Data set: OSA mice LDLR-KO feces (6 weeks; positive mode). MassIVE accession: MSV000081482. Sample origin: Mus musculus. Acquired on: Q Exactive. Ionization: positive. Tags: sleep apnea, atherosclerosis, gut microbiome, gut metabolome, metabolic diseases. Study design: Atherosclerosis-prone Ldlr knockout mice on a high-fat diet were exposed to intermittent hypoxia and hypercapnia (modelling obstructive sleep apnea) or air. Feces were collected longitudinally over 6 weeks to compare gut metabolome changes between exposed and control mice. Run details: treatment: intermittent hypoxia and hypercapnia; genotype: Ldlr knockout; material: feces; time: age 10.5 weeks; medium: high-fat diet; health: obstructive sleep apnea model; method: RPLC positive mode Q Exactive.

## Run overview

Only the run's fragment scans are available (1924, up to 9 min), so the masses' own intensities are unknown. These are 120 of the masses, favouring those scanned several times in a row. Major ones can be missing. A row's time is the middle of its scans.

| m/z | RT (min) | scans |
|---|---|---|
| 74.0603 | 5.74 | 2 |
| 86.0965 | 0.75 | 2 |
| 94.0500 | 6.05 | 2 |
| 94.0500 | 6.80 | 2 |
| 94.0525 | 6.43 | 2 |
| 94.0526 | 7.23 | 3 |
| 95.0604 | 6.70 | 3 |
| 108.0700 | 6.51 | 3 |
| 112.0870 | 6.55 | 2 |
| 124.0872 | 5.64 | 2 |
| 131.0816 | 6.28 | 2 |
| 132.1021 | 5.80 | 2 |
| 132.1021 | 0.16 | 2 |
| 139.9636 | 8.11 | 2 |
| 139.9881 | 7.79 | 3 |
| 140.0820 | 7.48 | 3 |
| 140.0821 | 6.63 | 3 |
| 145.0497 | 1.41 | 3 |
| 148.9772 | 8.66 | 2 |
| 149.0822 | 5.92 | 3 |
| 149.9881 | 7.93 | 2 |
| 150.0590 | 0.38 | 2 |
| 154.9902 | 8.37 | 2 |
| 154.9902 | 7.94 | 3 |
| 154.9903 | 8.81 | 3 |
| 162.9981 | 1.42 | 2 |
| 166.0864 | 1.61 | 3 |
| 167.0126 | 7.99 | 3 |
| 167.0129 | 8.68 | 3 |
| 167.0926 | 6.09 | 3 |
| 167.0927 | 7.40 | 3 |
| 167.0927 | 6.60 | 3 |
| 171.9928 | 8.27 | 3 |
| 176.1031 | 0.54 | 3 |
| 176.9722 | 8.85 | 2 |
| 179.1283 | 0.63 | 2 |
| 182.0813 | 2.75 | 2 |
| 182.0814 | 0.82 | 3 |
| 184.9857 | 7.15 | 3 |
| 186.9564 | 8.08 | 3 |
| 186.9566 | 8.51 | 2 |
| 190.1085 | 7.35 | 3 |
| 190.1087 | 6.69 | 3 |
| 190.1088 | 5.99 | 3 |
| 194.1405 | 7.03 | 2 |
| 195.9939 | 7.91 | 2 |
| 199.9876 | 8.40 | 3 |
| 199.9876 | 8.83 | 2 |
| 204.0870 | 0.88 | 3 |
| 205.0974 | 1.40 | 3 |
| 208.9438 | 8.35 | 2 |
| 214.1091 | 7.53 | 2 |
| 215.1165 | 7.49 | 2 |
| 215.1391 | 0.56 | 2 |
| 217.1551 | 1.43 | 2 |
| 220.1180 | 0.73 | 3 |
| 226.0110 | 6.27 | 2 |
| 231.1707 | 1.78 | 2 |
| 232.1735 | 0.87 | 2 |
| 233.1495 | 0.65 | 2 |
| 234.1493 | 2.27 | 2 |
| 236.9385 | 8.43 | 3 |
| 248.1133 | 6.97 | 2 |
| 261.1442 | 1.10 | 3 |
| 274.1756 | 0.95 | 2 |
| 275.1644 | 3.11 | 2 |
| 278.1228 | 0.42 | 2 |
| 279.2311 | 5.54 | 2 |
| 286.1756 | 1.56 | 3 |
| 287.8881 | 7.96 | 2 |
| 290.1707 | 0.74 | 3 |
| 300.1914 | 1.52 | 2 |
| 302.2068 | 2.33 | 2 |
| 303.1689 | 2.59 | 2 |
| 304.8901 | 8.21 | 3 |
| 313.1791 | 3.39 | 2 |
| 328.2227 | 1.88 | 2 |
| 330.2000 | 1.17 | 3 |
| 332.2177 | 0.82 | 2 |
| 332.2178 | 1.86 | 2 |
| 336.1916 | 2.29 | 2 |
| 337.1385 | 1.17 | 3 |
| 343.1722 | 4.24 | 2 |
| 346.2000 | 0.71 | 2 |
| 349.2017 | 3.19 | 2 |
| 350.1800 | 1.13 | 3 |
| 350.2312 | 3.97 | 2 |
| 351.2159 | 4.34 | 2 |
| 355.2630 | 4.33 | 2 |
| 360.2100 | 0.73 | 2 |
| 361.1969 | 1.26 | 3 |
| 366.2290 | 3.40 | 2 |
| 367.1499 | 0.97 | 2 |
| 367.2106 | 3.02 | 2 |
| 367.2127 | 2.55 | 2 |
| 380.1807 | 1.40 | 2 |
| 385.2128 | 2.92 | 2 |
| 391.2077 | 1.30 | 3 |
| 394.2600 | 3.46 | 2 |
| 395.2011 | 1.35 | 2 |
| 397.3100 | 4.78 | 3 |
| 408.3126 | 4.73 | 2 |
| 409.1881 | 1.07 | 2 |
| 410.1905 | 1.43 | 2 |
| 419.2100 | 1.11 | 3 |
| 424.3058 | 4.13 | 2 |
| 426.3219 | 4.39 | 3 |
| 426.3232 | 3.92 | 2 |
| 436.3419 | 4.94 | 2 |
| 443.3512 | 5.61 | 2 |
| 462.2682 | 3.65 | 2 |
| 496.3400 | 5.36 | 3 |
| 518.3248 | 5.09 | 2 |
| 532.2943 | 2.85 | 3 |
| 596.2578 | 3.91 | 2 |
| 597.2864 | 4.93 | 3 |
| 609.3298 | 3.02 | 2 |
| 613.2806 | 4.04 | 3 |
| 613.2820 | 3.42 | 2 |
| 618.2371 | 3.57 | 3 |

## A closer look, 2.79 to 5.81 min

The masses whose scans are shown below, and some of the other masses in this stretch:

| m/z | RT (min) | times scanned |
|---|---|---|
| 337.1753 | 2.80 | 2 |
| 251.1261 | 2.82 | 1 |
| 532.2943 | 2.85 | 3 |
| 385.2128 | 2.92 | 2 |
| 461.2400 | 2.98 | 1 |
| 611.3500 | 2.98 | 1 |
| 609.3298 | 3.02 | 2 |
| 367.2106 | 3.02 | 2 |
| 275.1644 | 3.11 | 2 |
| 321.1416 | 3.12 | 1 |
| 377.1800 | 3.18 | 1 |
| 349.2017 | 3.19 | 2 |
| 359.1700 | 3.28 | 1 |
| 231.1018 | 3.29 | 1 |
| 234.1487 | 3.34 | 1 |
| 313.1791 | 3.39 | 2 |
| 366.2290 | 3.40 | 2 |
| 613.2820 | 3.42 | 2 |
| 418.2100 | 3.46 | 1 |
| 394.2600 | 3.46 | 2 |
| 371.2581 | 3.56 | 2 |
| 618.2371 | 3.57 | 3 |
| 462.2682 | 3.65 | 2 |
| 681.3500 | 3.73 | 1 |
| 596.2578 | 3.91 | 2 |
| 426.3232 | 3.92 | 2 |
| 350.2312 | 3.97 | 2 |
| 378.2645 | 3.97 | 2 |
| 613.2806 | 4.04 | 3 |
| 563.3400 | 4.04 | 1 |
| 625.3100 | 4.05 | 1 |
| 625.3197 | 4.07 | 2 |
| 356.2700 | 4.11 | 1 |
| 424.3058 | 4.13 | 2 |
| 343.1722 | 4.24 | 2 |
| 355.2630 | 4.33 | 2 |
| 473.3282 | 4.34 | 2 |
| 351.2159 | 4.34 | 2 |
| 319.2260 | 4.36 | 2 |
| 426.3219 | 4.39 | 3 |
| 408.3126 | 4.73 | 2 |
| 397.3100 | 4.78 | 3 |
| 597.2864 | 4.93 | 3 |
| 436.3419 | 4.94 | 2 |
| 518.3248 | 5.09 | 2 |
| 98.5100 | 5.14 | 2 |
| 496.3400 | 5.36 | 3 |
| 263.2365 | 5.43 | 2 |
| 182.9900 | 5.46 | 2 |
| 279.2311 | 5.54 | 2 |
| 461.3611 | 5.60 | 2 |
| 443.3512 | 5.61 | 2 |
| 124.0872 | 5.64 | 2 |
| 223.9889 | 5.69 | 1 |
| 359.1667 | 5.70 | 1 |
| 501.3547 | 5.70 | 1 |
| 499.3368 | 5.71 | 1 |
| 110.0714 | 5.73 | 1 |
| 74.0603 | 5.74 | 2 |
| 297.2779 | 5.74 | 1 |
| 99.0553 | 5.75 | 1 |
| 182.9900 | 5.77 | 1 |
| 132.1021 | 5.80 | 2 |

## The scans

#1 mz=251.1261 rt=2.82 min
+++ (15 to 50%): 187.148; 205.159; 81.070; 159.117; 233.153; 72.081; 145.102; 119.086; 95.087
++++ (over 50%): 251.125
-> Fragments with one fitting formula: 159.117 C12H15+, 119.086 C9H11+, 95.087 C7H11+, 81.070 C6H9+, 72.081 C4H10N+.

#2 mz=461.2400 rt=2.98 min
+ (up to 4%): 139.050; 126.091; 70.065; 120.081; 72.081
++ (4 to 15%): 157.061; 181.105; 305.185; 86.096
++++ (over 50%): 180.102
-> Fragments with one fitting formula: 157.061 C6H9N2O3+, 86.096 C5H12N+. Tentative formulas, best first: C23H33N4O6+, score 0.12.

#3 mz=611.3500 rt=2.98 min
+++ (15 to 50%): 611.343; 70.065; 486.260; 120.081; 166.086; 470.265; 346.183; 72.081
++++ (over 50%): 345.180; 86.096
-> Fragments with one fitting formula: 120.081 C8H10N+, 86.096 C5H12N+, 72.081 C4H10N+, 70.065 C4H8N+. Possible markers: 120.081 (phenylalanine immonium), 86.096 (leucine or isoleucine immonium), 70.065 (proline immonium).

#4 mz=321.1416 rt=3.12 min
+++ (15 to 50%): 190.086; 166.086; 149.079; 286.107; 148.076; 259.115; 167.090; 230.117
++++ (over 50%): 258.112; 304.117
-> Tentative formulas, best first: C14H22N2NaO5+, score 0.19.

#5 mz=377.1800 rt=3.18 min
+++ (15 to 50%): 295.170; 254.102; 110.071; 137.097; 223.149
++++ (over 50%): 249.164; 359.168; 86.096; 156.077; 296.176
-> Fragments with one fitting formula: 137.097 C9H13O+, 86.096 C5H12N+. Possible markers: 86.096 (leucine or isoleucine immonium).

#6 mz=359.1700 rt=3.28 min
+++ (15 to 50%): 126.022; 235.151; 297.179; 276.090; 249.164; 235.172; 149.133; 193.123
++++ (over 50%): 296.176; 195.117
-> Best ion formula, uncertain: C21H27O3S+.
Annotated peaks: 149.133 C11H17+; 193.123 C12H17O2+; 195.117 C15H15+; 235.151 C15H23S+; 249.164 C19H21+; 296.176 C20H24O2+•

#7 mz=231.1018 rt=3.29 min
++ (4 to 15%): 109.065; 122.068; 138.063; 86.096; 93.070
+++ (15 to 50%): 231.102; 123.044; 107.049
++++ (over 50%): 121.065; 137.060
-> Fragments with one fitting formula: 93.070 C7H9+, 86.096 C5H12N+.

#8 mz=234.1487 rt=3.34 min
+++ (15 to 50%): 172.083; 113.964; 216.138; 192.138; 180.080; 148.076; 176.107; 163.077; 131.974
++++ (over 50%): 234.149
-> Composition C14H20NO2+; not identified further.

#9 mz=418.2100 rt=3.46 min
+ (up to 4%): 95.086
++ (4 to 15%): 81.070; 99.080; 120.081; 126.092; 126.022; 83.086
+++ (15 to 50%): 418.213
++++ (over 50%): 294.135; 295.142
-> Fragments with one fitting formula: 120.081 C8H10N+, 81.070 C6H9+.

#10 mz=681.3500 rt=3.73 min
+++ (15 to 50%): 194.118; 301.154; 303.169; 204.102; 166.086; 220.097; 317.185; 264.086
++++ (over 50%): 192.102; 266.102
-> No annotation.

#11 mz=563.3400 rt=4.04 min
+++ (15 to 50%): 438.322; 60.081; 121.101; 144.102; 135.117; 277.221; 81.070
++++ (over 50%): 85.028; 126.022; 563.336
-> Likely formula C27H50N2O8S ([M+H]+, ion C27H51N2O8S+). This scan alone may not settle the call.
Ranked candidates for C27H50N2O8S [M+H]+: C[N+](C)(C)CC(CC(=O)[O-])OC(=O)CCCCCCCC=CCCCCCCCC(=O)NCCS(=O)(=O)O (in silico) (0.14); not listed (0.86)
Annotated peaks: 60.081 C3H10N+; 81.070 C6H9+; 85.028 C4H5O2+; 121.101 C9H13+; 126.022 C2H8NO3S+; 135.117 C10H15+; 144.102 C7H14NO2+; 277.221 C15H33O2S+; 438.322 C25H44NO5+; 563.336 C27H51N2O8S+ (precursor)

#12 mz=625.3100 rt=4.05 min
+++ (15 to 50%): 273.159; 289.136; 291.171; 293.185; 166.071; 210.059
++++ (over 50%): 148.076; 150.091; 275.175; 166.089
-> Likely formula C33H44N4O6S ([M+H]+, ion C33H45N4O6S+).
Annotated peaks: 148.076 C9H10NO+; 150.091 C9H12NO+; 166.071 C5H12NO5+; 210.059 C10H12NO2S+; 273.159 C16H21N2O2+; 275.175 C16H23N2O2+; 289.136 C16H21N2OS+; 291.171 C16H23N2O3+; 293.185 C16H25N2O3+

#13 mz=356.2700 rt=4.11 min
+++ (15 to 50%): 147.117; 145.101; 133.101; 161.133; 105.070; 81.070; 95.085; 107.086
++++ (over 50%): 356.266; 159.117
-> Fragments with one fitting formula: 161.133 C12H17+, 159.117 C12H15+, 147.117 C11H15+, 145.101 C11H13+, 133.101 C10H13+, 107.086 C8H11+, 105.070 C8H9+, 95.085 C7H11+, 81.070 C6H9+. Tentative formulas, best first: C22H34N3O+, score 0.26.

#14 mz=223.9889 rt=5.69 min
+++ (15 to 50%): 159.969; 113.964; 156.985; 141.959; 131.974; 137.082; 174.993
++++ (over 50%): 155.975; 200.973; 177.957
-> Reads as inorganic or metal-containing ion.

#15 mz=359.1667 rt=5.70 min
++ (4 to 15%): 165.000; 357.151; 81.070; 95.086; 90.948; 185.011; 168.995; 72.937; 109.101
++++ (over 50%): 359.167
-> Reads as metal adduct ion.

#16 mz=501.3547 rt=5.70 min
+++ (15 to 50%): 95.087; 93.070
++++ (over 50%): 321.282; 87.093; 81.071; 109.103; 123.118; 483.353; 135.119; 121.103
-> Composition C29H50NaO5+; not identified further. This scan alone may not settle the call.

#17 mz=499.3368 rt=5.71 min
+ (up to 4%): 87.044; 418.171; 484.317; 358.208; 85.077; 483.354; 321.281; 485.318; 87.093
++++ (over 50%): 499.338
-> Fragments with one fitting formula: 87.093 C4H11N2+, 87.044 C4H7O2+, 85.077 C4H9N2+.

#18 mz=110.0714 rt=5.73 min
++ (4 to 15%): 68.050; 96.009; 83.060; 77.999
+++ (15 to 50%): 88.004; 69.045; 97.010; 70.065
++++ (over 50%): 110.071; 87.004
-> Composition C5H8N3+; not identified further. This scan alone may not settle the call.

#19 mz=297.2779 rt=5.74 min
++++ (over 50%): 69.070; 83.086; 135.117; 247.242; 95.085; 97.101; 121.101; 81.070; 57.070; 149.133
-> Tentatively the lipid FA 18:1 methyl ester (C19H36O2, [M+H]+).
Annotated peaks: 57.070 C4H9+; 69.070 C5H9+; 81.070 C6H9+; 83.086 C6H11+; 95.085 C7H11+; 97.101 C7H13+; 121.101 C9H13+; 135.117 C10H15+; 149.133 C11H17+; 247.242 C18H31+

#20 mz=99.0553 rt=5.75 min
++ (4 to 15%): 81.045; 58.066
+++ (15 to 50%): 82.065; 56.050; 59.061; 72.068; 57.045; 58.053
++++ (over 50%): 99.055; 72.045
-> Likely formula C4H6N2O ([M+H]+, ion C4H7N2O+).
Annotated peaks: 56.050 C3H6N+ (HNCO lost); 57.045 C2H5N2+ (C2H2O lost); 72.045 C3H6NO+ (HCN lost); 81.045 C4H5N2+ (H2O lost); 99.055 C4H7N2O+ (precursor)

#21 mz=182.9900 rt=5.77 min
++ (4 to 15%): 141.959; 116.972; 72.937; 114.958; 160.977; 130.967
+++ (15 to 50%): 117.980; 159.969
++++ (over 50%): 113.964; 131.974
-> Reads as inorganic or metal-containing ion.

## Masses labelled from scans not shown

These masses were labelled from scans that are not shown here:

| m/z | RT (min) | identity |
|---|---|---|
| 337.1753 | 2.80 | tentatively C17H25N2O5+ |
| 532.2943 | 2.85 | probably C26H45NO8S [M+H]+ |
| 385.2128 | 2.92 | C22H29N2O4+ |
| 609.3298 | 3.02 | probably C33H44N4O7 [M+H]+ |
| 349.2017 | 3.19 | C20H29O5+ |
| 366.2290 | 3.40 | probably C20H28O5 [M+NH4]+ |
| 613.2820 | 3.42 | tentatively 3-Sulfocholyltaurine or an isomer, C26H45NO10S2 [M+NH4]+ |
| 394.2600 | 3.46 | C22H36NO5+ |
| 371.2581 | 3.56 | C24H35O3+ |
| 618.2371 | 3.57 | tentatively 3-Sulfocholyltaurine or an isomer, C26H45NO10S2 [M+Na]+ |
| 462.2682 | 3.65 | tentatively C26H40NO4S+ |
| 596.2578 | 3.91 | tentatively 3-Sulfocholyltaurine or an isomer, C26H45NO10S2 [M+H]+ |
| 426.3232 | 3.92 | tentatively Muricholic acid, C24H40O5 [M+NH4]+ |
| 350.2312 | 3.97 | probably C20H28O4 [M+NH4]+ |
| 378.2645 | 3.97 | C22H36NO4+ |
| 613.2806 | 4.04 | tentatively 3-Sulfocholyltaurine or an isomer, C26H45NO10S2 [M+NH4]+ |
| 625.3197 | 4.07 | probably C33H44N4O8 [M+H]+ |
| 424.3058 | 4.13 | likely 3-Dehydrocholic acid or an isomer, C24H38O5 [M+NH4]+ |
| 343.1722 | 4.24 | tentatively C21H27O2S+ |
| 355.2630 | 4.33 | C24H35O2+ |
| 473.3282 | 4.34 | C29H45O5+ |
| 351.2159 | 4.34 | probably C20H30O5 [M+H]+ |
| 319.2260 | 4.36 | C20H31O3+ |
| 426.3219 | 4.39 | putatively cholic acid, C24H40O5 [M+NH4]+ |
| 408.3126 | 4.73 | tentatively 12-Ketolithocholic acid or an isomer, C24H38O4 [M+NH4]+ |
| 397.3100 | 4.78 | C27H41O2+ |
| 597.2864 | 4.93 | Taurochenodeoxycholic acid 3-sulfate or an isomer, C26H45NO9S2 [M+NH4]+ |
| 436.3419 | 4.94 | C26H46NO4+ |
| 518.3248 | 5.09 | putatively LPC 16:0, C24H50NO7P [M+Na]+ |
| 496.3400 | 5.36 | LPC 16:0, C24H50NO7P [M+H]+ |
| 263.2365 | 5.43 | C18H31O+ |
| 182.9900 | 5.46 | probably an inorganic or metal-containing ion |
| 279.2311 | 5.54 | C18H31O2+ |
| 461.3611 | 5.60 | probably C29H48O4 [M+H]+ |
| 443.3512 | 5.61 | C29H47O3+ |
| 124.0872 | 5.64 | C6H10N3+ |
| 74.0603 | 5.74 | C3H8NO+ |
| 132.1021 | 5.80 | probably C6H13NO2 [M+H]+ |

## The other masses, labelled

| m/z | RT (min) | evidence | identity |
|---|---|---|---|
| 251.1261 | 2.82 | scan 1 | no label |
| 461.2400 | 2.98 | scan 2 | no label |
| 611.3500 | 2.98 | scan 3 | no label |
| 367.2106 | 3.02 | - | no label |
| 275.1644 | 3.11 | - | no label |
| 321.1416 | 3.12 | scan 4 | no label |
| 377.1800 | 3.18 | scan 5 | no label |
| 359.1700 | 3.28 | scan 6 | tentatively C21H27O3S+ |
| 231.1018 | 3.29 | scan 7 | no label |
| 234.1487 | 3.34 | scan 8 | probably C14H20NO2+ |
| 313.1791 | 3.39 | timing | probably [M+H-2H2O]+ of the molecule that gives 366.2290 (C20H28O5) |
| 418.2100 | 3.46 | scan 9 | no label |
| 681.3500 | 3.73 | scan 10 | no label |
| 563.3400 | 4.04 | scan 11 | probably C27H50N2O8S [M+H]+ |
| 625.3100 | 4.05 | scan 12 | probably C33H44N4O6S [M+H]+ |
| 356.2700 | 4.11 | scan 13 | no label |
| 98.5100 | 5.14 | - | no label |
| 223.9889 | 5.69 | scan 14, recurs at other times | probably an inorganic or metal-containing ion (perhaps background, or a peak's tail) |
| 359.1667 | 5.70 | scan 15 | probably a metal adduct ion |
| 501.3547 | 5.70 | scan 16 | probably C29H50NaO5+ |
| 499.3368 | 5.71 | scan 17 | no label |
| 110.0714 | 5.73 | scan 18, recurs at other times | probably C5H8N3+ (perhaps background, or a peak's tail) |
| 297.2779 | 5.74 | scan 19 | tentatively FA 18:1 methyl ester, C19H36O2 [M+H]+ |
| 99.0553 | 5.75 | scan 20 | probably C4H6N2O [M+H]+ |
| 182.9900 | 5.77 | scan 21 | probably an inorganic or metal-containing ion |

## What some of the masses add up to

- At 3.40 min, 2 masses probably come from one molecule, C20H28O5: 366.2290 [M+NH4]+ and 313.1791 [M+H-2H2O]+.